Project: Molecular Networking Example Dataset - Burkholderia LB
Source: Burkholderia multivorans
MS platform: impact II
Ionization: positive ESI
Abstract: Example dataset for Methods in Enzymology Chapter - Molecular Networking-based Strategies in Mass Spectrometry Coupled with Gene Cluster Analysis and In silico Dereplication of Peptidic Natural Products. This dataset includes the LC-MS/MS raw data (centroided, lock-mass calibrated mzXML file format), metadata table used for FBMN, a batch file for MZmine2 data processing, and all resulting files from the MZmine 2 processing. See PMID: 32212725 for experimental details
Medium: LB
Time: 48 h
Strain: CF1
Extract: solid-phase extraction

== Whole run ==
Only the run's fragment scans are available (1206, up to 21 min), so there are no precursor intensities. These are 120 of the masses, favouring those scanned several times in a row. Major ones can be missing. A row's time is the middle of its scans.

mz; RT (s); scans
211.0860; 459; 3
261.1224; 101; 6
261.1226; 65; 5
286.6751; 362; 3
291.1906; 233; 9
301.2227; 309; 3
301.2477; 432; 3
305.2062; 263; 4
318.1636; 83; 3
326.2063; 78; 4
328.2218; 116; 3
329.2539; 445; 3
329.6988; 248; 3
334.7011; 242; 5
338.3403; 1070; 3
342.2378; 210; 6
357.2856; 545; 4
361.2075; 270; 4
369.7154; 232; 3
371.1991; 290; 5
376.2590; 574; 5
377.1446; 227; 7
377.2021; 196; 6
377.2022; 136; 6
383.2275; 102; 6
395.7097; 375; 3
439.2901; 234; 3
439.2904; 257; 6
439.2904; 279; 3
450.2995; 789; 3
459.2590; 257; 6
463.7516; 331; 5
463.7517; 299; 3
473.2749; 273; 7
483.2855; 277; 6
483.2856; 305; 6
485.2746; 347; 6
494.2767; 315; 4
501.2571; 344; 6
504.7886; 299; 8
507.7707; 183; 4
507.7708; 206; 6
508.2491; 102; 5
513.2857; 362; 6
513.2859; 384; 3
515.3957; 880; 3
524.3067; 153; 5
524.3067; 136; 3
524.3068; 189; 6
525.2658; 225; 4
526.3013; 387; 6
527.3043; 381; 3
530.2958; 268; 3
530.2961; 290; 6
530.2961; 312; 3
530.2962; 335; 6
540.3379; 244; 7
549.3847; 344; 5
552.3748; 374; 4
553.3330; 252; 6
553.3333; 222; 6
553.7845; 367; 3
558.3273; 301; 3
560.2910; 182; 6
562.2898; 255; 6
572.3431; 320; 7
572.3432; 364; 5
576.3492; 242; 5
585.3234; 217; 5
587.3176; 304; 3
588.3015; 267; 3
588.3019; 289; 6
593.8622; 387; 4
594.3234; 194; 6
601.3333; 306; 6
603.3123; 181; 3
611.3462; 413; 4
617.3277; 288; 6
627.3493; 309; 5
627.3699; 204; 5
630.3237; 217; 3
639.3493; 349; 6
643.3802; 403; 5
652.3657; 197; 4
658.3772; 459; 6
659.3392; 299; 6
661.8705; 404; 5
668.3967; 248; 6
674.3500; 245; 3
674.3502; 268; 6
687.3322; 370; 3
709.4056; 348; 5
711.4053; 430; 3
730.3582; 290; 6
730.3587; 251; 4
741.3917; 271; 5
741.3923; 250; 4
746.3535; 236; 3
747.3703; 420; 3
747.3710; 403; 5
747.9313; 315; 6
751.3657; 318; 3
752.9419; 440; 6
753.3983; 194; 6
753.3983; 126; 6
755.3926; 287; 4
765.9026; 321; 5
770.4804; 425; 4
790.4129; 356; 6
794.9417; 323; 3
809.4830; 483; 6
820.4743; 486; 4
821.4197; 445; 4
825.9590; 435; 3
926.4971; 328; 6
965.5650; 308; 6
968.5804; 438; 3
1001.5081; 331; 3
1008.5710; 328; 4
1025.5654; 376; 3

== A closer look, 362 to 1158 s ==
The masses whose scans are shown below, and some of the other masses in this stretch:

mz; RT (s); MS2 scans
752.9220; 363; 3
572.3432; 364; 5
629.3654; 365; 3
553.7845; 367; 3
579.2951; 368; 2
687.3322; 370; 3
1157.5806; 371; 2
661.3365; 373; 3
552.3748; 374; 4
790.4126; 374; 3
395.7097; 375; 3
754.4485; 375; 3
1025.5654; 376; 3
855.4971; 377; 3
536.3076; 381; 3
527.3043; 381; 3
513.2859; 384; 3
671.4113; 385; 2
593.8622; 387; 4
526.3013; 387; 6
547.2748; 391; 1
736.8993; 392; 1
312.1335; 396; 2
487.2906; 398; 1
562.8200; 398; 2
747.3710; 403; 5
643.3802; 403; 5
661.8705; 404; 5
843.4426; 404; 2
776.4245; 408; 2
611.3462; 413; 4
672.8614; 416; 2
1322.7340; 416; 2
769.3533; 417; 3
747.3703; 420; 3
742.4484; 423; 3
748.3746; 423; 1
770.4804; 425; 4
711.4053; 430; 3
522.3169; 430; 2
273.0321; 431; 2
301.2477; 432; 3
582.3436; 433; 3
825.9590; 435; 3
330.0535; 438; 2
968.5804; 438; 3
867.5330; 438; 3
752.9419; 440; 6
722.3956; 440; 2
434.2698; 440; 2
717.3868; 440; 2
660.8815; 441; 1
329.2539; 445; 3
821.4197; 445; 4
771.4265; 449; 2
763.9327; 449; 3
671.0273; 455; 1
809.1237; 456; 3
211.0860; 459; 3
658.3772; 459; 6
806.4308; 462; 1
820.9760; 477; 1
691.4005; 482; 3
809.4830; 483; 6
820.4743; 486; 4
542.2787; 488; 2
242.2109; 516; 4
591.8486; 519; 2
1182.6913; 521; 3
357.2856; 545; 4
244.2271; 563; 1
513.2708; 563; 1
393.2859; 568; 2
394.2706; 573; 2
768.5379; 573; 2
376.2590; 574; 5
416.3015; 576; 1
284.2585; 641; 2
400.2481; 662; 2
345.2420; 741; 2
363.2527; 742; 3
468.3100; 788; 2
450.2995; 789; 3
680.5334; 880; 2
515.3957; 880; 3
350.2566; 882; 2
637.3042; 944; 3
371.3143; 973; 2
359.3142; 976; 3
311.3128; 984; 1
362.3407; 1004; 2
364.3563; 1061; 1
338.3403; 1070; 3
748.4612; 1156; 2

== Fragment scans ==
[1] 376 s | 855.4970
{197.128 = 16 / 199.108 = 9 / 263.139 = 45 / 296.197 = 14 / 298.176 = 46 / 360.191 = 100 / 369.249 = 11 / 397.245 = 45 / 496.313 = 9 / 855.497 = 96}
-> [M+H]+ of C43H66N8O10; a weak lead is CC(C)C(NC(=O)C(NC(=O)C1CCCN1C(=O)C(N)C(C)O)C(C)C)C(=O)NC(C(=O)N1CCCC1C(=O)N1CCCC1C(=O)NC(Cc1ccccc1)C(=O)O)C(C)C or something close to it. Class: Polypeptides.
Annotated peaks: 197.128 = C10H17N2O2+; 199.108 = C9H15N2O3+; 263.139 = C14H19N2O3+; 855.497 = C43H67N8O10+ precursor

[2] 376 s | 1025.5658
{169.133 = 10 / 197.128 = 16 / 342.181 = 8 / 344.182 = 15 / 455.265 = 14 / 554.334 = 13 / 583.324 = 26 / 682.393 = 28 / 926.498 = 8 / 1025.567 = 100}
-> Tentative composition C50H77N10O13+.
Annotated peaks: 169.133 = C9H17N2O+; 197.128 = C10H17N2O2+; 926.498 = C45H68N9O12+ (loss of C5H9NO); 1025.567 = C50H77N10O13+ precursor

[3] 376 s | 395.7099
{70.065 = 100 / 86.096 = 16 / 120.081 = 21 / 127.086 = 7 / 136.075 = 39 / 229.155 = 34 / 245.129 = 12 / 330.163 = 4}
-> Small ions: 120.081 C8H10N+, 86.096 C5H12N+, 70.065 C4H8N+.

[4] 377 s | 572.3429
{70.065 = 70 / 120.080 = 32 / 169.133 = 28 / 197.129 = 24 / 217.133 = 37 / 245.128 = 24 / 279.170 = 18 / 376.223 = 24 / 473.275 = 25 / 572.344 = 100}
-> [M+H]+ of C30H45N5O6; a weak lead is CC(C)CC(NC(=O)C(Cc1ccccc1)NC(=O)C1CCCN1C(=O)C1CCCN1C(=O)C(N)C(C)C)C(=O)O or something close to it.
Annotated peaks: 70.065 = C4H8N+; 120.080 = C8H10N+; 169.133 = C9H17N2O+; 197.129 = C10H17N2O2+; 217.133 = C13H17N2O+; 245.128 = C14H17N2O2+; 279.170 = C15H23N2O3+; 473.275 = C25H37N4O5+ (loss of C5H9NO); 572.344 = C30H46N5O6+ precursor

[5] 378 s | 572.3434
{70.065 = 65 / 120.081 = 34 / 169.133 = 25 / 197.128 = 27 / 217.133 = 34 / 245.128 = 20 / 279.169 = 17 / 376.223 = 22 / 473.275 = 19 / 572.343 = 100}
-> [M+H]+ of C30H45N5O6; a weak lead is CC(C)CC(NC(=O)C(Cc1ccccc1)NC(=O)C1CCCN1C(=O)C1CCCN1C(=O)C(N)C(C)C)C(=O)O or something close to it.
Annotated peaks: 70.065 = C4H8N+; 120.081 = C8H10N+; 169.133 = C9H17N2O+; 197.128 = C10H17N2O2+; 217.133 = C13H17N2O+; 245.128 = C14H17N2O2+; 279.169 = C15H23N2O3+; 473.275 = C25H37N4O5+ (loss of C5H9NO); 572.343 = C30H46N5O6+ precursor

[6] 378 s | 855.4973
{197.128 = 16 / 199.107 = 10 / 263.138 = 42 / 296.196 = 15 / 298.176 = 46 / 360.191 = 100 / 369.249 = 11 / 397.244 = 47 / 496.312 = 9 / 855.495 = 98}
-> [M+H]+ of C43H66N8O10; a weak lead is CC(C)C(NC(=O)C(NC(=O)C1CCCN1C(=O)C(N)C(C)O)C(C)C)C(=O)NC(C(=O)N1CCCC1C(=O)N1CCCC1C(=O)NC(Cc1ccccc1)C(=O)O)C(C)C or something close to it.
Annotated peaks: 197.128 = C10H17N2O2+; 199.107 = C9H15N2O3+; 263.138 = C14H19N2O3+; 296.196 = C15H26N3O3+; 855.495 = C43H67N8O10+ precursor

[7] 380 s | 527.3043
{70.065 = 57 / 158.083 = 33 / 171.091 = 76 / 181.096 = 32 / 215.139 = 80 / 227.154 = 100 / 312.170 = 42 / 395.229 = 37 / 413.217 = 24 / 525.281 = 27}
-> Small ions: 70.065 C4H8N+.

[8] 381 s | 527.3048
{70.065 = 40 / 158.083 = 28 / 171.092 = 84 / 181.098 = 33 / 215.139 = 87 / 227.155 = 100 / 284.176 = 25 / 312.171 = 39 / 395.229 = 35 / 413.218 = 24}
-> Small ions: 70.065 C4H8N+.

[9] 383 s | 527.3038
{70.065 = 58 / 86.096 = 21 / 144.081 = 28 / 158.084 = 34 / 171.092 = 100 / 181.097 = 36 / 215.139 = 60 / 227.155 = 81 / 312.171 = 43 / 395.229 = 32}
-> Small ions: 144.081 C10H10N+, 86.096 C5H12N+, 70.065 C4H8N+.

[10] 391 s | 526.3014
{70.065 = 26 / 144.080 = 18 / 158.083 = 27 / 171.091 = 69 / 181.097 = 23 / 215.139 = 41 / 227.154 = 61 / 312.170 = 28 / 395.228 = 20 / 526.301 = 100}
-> Tentative composition C28H40N5O5+.
Structure candidates for C28H39N5O5 [M+H]+, most likely first: CC(C)CC1NC(C(=O)NCC(=O)N2CCCC2C(=O)NC(C(=O)O)C(C)C)Cc2c[nH]c3cccc1c23 (in silico) (0.11); none of these (0.89)
Annotated peaks: 70.065 = C4H8N+; 144.080 = C10H10N+; 171.091 = C11H11N2+; 181.097 = C9H13N2O2+; 215.139 = C10H19N2O3+; 227.154 = C15H19N2+; 312.170 = C18H22N3O2+; 526.301 = C28H40N5O5+ precursor

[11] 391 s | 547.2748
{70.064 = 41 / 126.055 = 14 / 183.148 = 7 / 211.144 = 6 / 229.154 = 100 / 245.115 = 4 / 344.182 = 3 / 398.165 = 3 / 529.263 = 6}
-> Small ions: 70.064 C4H8N+. Tentative formulas, best first: C27H39N4O8+ 0.14; C25H44N2O9P+ 0.14.

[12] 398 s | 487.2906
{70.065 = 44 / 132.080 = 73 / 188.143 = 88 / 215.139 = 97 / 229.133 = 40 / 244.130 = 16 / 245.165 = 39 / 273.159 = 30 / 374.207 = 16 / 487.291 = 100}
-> Likely formula C26H38N4O5 ([M+H]+, ion C26H39N4O5+).
Annotated peaks: 70.065 = C4H8N+; 132.080 = C9H10N+; 188.143 = C13H18N+; 215.139 = C10H19N2O3+; 229.133 = C14H17N2O+; 244.130 = C10H18N3O4+; 245.165 = C15H21N2O+; 273.159 = C16H21N2O2+; 487.291 = C26H39N4O5+ precursor

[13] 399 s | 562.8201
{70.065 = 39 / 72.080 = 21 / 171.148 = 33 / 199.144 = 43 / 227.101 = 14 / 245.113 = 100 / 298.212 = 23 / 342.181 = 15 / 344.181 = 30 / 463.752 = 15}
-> Small ions: 72.080 C4H10N+, 70.065 C4H8N+.

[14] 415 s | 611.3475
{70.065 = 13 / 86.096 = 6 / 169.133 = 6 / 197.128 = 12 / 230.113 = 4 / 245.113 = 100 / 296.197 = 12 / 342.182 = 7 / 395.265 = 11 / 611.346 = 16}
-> Small ions: 86.096 C5H12N+, 70.065 C4H8N+.

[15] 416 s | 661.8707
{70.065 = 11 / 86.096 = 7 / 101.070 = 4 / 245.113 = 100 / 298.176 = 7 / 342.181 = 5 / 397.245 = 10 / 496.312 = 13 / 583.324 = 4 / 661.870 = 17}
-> Small ions: 86.096 C5H12N+, 70.065 C4H8N+.

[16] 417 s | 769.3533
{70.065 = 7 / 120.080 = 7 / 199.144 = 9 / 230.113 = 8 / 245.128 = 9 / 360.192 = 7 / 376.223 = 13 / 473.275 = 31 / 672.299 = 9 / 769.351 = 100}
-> Likely formula C39H50N6O9 ([M+Na]+, ion C39H50N6NaO9+). This ion alone may not settle the call.
Annotated peaks: 70.065 = C4H8N+; 120.080 = C8H10N+; 769.351 = C39H50N6NaO9+ precursor

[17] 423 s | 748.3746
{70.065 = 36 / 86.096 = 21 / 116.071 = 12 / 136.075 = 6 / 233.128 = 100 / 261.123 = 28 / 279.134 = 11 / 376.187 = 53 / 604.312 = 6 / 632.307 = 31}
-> Likely formula C39H50N6O9 ([M+H]+, ion C39H51N6O9+). The selected precursor is its M+1 isotope peak.

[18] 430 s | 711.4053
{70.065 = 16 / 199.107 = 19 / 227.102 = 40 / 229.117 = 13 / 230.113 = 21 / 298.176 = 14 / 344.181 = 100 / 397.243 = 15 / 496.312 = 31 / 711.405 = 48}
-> Small ions: 70.065 C4H8N+.

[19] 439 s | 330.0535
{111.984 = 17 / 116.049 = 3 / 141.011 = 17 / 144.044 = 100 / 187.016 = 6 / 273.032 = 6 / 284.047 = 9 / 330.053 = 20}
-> Likely formula C15H11N3O4S ([M+H]+, ion C15H12N3O4S+).
Structure candidates for C15H11N3O4S [M+H]+, most likely first: Indolokine A3, O=C(O)CNC(=O)c1csc(C(=O)c2c[nH]c3ccccc23)n1 (0.30); none of these (0.70)
Annotated peaks: 111.984 = C4H2NOS+; 141.011 = C5H5N2OS+; 144.044 = C9H6NO+; 273.032 = C13H9N2O3S+ (loss of C2H3NO); 284.047 = C14H10N3O2S+ (loss of CH2O2); 330.053 = C15H12N3O4S+ precursor

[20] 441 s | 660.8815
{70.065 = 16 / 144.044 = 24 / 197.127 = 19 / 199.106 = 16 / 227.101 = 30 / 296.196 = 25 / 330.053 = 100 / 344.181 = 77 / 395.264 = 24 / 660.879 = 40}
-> Small ions: 70.065 C4H8N+.

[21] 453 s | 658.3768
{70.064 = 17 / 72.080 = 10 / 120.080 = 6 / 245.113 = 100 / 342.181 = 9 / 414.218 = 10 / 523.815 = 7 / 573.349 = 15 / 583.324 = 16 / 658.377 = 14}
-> Small ions: 72.080 C4H10N+, 70.064 C4H8N+.

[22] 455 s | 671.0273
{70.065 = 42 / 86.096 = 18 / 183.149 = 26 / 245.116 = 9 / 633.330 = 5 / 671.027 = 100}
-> Small ions: 86.096 C5H12N+, 70.065 C4H8N+.

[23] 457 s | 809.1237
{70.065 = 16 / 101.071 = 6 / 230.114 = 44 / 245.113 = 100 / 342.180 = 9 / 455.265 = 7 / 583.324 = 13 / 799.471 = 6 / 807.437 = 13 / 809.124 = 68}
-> Small ions: 101.071 C4H9N2O+, 70.065 C4H8N+.

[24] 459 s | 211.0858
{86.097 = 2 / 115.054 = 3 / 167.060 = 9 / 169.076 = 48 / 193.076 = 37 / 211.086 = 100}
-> [M+H]+ of C13H10N2O, probably 1-acetyl beta carboline, CC(=O)c1nccc2c1[nH]c1ccccc12.
Structure candidates for C13H10N2O [M+H]+, most likely first: 1-acetyl beta carboline, CC(=O)c1nccc2c1[nH]c1ccccc12 (0.74); 1-(3H-benzo[e]benzimidazol-2-yl)ethanone, CC(=O)c1nc2c(ccc3ccccc32)[nH]1 (0.05); none of these (0.21)
Annotated peaks: 115.054 = C9H7+ (loss of C4H4N2O); 167.060 = C11H7N2+ (loss of C2H4O); 169.076 = C11H9N2+ (loss of C2H2O); 193.076 = C13H9N2+ (loss of H2O); 211.086 = C13H11N2O+ precursor

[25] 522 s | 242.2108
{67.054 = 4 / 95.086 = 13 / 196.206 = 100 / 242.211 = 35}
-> Likely formula C14H27NO2 ([M+H]+, ion C14H28NO2+).
Annotated peaks: 67.054 = C5H7+; 95.086 = C7H11+; 196.206 = C13H26N+ (loss of CH2O2); 242.211 = C14H28NO2+ precursor

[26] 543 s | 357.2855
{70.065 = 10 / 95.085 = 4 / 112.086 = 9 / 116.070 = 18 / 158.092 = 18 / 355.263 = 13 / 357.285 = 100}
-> Likely formula C18H36N4O3 ([M+H]+, ion C18H37N4O3+).
Annotated peaks: 70.065 = C4H8N+; 95.085 = C7H11+; 112.086 = C5H10N3+; 116.070 = C5H10NO2+; 158.092 = C6H12N3O2+; 357.285 = C18H37N4O3+ precursor

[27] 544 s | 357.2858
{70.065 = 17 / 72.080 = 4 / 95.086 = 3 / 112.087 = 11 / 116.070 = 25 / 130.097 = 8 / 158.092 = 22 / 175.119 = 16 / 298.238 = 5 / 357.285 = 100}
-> Formula C18H36N4O3, ion [M+H]+. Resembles Arg-C12:0 (CCCCCCCCCCCC(=O)NC(CCCN=C(N)N)C(=O)O) but not peak for peak; possibly an isomer. Chain, branch and double-bond positions are not determined.
Annotated peaks: 70.065 = C4H8N+; 72.080 = C4H10N+; 95.086 = C7H11+; 112.087 = C5H10N3+; 116.070 = C5H10NO2+; 130.097 = C5H12N3O+; 158.092 = C6H12N3O2+; 175.119 = C6H15N4O2+; 298.238 = C17H32NO3+ (loss of CH5N3); 357.285 = C18H37N4O3+ precursor

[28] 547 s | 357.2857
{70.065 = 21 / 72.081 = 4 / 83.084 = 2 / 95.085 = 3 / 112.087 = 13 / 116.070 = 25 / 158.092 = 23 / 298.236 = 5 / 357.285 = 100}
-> [M+H]+ of C18H36N4O3. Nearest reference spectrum Arg-C12:0, CCCCCCCCCCCC(=O)NC(CCCN=C(N)N)C(=O)O; the fit is partial, so an isomer is as likely. Chain, branch and double-bond positions are not determined.
Annotated peaks: 70.065 = C4H8N+; 72.081 = C4H10N+; 83.084 = C6H11+; 95.085 = C7H11+; 112.087 = C5H10N3+; 116.070 = C5H10NO2+; 158.092 = C6H12N3O2+; 298.236 = C17H32NO3+ (loss of CH5N3); 357.285 = C18H37N4O3+ precursor

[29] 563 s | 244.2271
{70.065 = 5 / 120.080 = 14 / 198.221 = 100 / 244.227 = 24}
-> Likely formula C14H29NO2 ([M+H]+, ion C14H30NO2+).
Structure candidates for C14H29NO2 [M+H]+, most likely first: 2-Amino-tetradecanoic acid, CCCCCCCCCCCCC(N)C(=O)O (0.10); 3-methyl-2-(7-methyloctylamino)butanoic acid, CC(C)CCCCCCNC(C(=O)O)C(C)C (0.03); none of these (0.87)
Annotated peaks: 70.065 = C4H8N+; 198.221 = C13H28N+ (loss of CH2O2); 244.227 = C14H30NO2+ precursor

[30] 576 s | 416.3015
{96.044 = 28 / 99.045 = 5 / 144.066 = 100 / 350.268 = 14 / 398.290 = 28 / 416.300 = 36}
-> Tentative composition C22H42NO6+.
Annotated peaks: 96.044 = C5H6NO+; 99.045 = C5H7O2+; 144.066 = C6H10NO3+; 350.268 = C21H36NO3+; 398.290 = C22H40NO5+ (loss of H2O); 416.300 = C22H42NO6+ precursor

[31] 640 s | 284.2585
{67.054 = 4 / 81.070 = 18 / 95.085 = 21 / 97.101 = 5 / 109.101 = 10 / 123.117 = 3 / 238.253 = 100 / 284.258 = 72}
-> Likely formula C17H33NO2 ([M+H]+, ion C17H34NO2+).
Structure candidates for C17H33NO2 [M+H]+, most likely first: CCCCCCCCCCCC1CCCC(C(=O)O)N1 (in silico) (0.09); CCCCCCC=CCCCCCCCC(N)C(=O)O (in silico) (0.08); 5-dodecylpyrrolidine-2-carboxylic acid, CCCCCCCCCCCCC1CCC(C(=O)O)N1 (0.08); none of these (0.75)
Annotated peaks: 67.054 = C5H7+; 81.070 = C6H9+; 95.085 = C7H11+; 97.101 = C7H13+; 109.101 = C8H13+; 238.253 = C16H32N+ (loss of CH2O2); 284.258 = C17H34NO2+ precursor

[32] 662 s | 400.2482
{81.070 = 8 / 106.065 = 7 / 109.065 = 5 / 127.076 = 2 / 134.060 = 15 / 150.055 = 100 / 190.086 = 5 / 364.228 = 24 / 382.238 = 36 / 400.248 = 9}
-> Likely formula C24H33NO4 ([M+H]+, ion C24H34NO4+).
Structure candidates for C24H33NO4 [M+H]+, most likely first: CC(=CCCC(C)=CCc1cc(C(=O)O)ccc1N)CCC=C(C)CCC(=O)O (in silico) (0.17); none of these (0.83)
Annotated peaks: 81.070 = C6H9+; 106.065 = C7H8N+; 109.065 = C7H9O+; 134.060 = C8H8NO+; 150.055 = C8H8NO2+; 190.086 = C11H12NO2+; 364.228 = C24H30NO2+ (loss of 2 H2O); 382.238 = C24H32NO3+ (loss of H2O); 400.248 = C24H34NO4+ precursor

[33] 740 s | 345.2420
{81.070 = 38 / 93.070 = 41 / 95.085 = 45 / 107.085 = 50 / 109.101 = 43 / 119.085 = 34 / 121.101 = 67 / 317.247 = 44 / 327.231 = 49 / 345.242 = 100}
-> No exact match. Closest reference: Agatholal, C=C1CCC2C(C)(C=O)CCCC2(C)C1CCC(C)=CCO ([M+H-H2O]+ 287.2369), shifted by +58.0055 (+C2H2O2). That gives C22H33O3+. The scaffold is a hypothesis.
Annotated peaks: 81.070 = C6H9+; 93.070 = C7H9+; 95.085 = C7H11+; 107.085 = C8H11+; 109.101 = C8H13+; 119.085 = C9H11+; 121.101 = C9H13+; 317.247 = C21H33O2+ (loss of CO); 327.231 = C22H31O2+ (loss of H2O); 345.242 = C22H33O3+ precursor

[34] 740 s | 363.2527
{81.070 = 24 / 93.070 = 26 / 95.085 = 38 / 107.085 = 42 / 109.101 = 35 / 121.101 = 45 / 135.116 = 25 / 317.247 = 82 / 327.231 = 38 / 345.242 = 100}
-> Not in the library, but it fragments like copalic acid (C=C1CCC2C(C)(C)CCCC2(C)C1CCC(C)=CC(=O)O) offset by +58.0055 = +C2H2O2. That gives C22H34O4 ([M+H]+). The link is tentative.
Annotated peaks: 81.070 = C6H9+; 93.070 = C7H9+; 95.085 = C7H11+; 107.085 = C8H11+; 109.101 = C8H13+; 121.101 = C9H13+; 135.116 = C10H15+; 317.247 = C21H33O2+ (loss of CH2O2); 327.231 = C22H31O2+ (loss of 2 H2O); 345.242 = C22H33O3+ (loss of H2O)

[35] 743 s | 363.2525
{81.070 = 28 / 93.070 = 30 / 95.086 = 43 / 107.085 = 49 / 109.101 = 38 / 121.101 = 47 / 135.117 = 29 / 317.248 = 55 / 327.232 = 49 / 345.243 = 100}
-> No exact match. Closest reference: copalic acid, C=C1CCC2C(C)(C)CCCC2(C)C1CCC(C)=CC(=O)O ([M+H]+ 305.2475), shifted by +58.0055 (+C2H2O2). That gives C22H34O4 ([M+H]+). The link is tentative.
Annotated peaks: 81.070 = C6H9+; 93.070 = C7H9+; 95.086 = C7H11+; 107.085 = C8H11+; 109.101 = C8H13+; 121.101 = C9H13+; 135.117 = C10H15+; 317.248 = C21H33O2+ (loss of CH2O2); 327.232 = C22H31O2+ (loss of 2 H2O); 345.243 = C22H33O3+ (loss of H2O)

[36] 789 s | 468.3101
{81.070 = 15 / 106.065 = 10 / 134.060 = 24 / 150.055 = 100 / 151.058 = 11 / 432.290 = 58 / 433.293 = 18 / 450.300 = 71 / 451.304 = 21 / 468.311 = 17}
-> Likely formula C29H41NO4 ([M+H]+, ion C29H42NO4+).
Structure candidates for C29H41NO4 [M+H]+, most likely first: Xanthomonic acid, CC(=CCCC(C)=CCc1cc(C(=O)O)ccc1N)CCC=C(C)CCC=C(C)CCC(=O)O (0.48); none of these (0.52)
Annotated peaks: 81.070 = C6H9+; 106.065 = C7H8N+; 134.060 = C8H8NO+; 150.055 = C8H8NO2+; 432.290 = C29H38NO2+ (loss of 2 H2O); 450.300 = C29H40NO3+ (loss of H2O); 468.311 = C29H42NO4+ precursor

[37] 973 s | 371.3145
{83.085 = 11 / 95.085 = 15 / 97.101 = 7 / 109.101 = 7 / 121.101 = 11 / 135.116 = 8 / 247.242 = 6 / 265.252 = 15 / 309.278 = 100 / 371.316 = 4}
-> [M+H]+ of C22H42O4; a weak lead is 2-(2-hydroxyethoxy)ethyl (Z)-octadec-9-enoate, CCCCCCCCC=CCCCCCCCC(=O)OCCOCCO or something close to it. Class: Fatty Acyls.
Annotated peaks: 83.085 = C6H11+; 95.085 = C7H11+; 97.101 = C7H13+; 109.101 = C8H13+; 121.101 = C9H13+; 135.116 = C10H15+; 265.252 = C18H33O+; 309.278 = C20H37O2+ (loss of C2H6O2); 371.316 = C22H43O4+ precursor

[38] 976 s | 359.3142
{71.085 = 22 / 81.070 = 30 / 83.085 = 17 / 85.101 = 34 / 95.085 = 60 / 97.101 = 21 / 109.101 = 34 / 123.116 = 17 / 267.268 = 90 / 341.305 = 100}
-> Tentative: MG 18:0 (C21H42O4, [M+H]+). The spectrum gives chain length, not branching or attachment site.
Annotated peaks: 71.085 = C5H11+; 81.070 = C6H9+; 83.085 = C6H11+; 85.101 = C6H13+; 95.085 = C7H11+; 97.101 = C7H13+; 109.101 = C8H13+; 123.116 = C9H15+; 267.268 = C18H35O+ (loss of C3H8O3); 341.305 = C21H41O3+ (loss of H2O)

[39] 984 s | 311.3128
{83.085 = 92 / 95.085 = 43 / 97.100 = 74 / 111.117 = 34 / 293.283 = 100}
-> Tentative composition C20H40NO+. The selected precursor is its M+1 isotope peak.

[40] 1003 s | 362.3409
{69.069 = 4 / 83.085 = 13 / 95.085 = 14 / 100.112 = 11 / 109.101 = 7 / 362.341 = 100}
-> Likely formula C24H43NO ([M+H]+, ion C24H44NO+). Class: Fatty Acyls.
Annotated peaks: 69.069 = C5H9+; 83.085 = C6H11+; 95.085 = C7H11+; 100.112 = C6H14N+; 109.101 = C8H13+; 362.341 = C24H44NO+ precursor

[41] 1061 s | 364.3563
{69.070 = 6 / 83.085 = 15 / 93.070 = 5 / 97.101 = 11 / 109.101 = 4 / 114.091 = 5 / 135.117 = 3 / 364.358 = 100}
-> Likely formula C24H45NO ([M+H]+, ion C24H46NO+).
Annotated peaks: 69.070 = C5H9+; 83.085 = C6H11+; 93.070 = C7H9+; 97.101 = C7H13+; 109.101 = C8H13+; 114.091 = C6H12NO+; 135.117 = C10H15+; 364.358 = C24H46NO+ precursor

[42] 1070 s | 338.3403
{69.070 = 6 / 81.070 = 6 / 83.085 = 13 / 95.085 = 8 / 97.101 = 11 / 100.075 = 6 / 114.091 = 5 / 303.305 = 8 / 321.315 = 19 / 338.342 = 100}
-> Likely formula C22H43NO ([M+H]+, ion C22H44NO+).
Annotated peaks: 69.070 = C5H9+; 81.070 = C6H9+; 83.085 = C6H11+; 95.085 = C7H11+; 97.101 = C7H13+; 100.075 = C5H10NO+; 114.091 = C6H12NO+; 303.305 = C22H39+ (loss of H2O + NH3); 321.315 = C22H41O+ (loss of NH3); 338.342 = C22H44NO+ precursor

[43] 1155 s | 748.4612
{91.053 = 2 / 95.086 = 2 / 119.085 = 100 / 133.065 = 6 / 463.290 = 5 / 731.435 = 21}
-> Neutral losses: NH3 to 731.435. Tentative formulas, best first: C41H66NO11+ 0.43; C36H66N3O13+ 0.16.

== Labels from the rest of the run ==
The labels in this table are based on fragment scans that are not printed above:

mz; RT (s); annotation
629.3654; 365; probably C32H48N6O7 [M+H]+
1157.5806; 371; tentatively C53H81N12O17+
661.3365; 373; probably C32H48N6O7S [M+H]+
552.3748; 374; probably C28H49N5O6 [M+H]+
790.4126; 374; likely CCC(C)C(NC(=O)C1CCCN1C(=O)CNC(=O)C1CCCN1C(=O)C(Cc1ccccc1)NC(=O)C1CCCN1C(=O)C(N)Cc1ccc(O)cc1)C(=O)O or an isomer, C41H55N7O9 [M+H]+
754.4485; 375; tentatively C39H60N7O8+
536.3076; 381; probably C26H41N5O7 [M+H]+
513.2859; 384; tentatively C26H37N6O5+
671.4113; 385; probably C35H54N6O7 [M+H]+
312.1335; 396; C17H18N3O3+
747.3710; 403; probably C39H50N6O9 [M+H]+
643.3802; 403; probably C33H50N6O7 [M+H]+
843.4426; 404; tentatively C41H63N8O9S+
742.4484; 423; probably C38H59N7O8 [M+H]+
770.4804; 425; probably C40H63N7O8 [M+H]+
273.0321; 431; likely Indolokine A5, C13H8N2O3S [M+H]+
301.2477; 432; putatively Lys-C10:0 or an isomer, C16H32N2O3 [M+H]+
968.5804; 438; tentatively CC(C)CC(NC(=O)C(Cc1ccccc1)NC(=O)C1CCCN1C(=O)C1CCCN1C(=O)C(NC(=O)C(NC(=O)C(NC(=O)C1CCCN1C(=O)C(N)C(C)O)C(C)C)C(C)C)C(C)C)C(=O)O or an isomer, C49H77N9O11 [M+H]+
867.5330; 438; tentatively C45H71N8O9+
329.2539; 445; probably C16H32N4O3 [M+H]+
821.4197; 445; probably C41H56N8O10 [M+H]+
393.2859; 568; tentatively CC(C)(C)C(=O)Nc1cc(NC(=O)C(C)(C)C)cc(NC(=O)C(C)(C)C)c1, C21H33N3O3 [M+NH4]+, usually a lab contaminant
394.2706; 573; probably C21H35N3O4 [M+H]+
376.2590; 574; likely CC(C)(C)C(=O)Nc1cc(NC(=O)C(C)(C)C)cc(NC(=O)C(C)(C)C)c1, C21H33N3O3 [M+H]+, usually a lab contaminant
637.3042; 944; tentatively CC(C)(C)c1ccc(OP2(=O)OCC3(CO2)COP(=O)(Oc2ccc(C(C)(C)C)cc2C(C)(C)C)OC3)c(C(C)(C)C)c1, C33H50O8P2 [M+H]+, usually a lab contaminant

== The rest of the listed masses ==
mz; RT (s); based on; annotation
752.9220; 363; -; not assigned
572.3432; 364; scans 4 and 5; tentatively CC(C)CC(NC(=O)C(Cc1ccccc1)NC(=O)C1CCCN1C(=O)C1CCCN1C(=O)C(N)C(C)C)C(=O)O or an isomer, C30H45N5O6 [M+H]+
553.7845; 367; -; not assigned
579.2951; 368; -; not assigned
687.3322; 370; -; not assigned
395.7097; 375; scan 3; not assigned
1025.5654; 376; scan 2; tentatively C50H77N10O13+
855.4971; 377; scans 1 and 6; tentatively CC(C)C(NC(=O)C(NC(=O)C1CCCN1C(=O)C(N)C(C)O)C(C)C)C(=O)NC(C(=O)N1CCCC1C(=O)N1CCCC1C(=O)NC(Cc1ccccc1)C(=O)O)C(C)C or an isomer, C43H66N8O10 [M+H]+
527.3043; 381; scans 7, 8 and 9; not assigned
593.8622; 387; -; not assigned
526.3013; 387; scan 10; tentatively C28H40N5O5+
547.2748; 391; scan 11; not assigned
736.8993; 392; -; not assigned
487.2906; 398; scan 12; probably C26H38N4O5 [M+H]+
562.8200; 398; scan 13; not assigned
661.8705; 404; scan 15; not assigned
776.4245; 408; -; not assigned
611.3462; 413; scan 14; not assigned
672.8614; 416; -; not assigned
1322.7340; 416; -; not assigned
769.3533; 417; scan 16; probably C39H50N6O9 [M+Na]+
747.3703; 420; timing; probably [M+H]+ of the molecule that gives 769.3533 (C39H50N6O9)
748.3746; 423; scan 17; perhaps an isotope peak of C39H51N6O9+
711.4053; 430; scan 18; not assigned
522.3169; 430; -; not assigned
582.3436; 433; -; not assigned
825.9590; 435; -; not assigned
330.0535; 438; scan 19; probably C15H11N3O4S [M+H]+
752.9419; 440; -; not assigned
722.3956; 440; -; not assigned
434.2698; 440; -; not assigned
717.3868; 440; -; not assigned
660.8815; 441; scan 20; not assigned
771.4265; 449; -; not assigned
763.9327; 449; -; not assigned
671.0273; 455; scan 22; not assigned
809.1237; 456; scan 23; not assigned
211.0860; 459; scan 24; likely 1-acetyl beta carboline, C13H10N2O [M+H]+
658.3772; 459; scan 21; not assigned
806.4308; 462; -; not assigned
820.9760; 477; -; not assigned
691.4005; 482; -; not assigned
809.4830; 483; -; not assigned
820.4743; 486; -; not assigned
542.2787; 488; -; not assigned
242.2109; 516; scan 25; probably C14H27NO2 [M+H]+
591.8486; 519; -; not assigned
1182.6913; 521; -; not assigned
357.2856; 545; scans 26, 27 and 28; tentatively Arg-C12:0 or an isomer, C18H36N4O3 [M+H]+
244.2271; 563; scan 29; probably C14H29NO2 [M+H]+
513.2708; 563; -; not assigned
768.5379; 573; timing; probably [2M+NH4]+ of the molecule that gives 376.2590 (C21H33N3O3), usually a lab contaminant
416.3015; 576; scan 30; tentatively C22H42NO6+
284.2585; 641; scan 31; probably C17H33NO2 [M+H]+
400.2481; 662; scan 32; probably C24H33NO4 [M+H]+
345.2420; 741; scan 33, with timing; probably [M+H-H2O]+ of the molecule that gives 363.2527 (C22H34O4)
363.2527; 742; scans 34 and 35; probably C22H34O4 [M+H]+
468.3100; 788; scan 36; probably C29H41NO4 [M+H]+
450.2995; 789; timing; probably [M+H-H2O]+ of the molecule that gives 468.3100 (C29H41NO4)
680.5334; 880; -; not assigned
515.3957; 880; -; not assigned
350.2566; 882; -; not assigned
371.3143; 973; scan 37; tentatively 2-(2-hydroxyethoxy)ethyl (Z)-octadec-9-enoate or an isomer, C22H42O4 [M+H]+, usually a lab contaminant
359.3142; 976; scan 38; tentatively MG 18:0 or an isomer, C21H42O4 [M+H]+
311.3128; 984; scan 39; perhaps an isotope peak of C20H40NO+
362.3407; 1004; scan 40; probably C24H43NO [M+H]+
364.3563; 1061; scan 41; probably C24H45NO [M+H]+
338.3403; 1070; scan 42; probably C22H43NO [M+H]+
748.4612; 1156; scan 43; not assigned

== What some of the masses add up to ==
- At 417 s, 2 masses probably come from one molecule, C39H50N6O9: 769.3533 [M+Na]+ and 747.3703 [M+H]+.
- At 574 s, 2 masses probably come from one molecule, likely CC(C)(C)C(=O)Nc1cc(NC(=O)C(C)(C)C)cc(NC(=O)C(C)(C)C)c1 (C21H33N3O3), usually a lab contaminant: 376.2590 [M+H]+ and 768.5379 [2M+NH4]+.
- At 742 s, 2 masses probably come from one molecule, C22H34O4: 363.2527 [M+H]+ and 345.2420 [M+H-H2O]+.
- At 788 s, 2 masses probably come from one molecule, C29H41NO4: 468.3100 [M+H]+ and 450.2995 [M+H-H2O]+.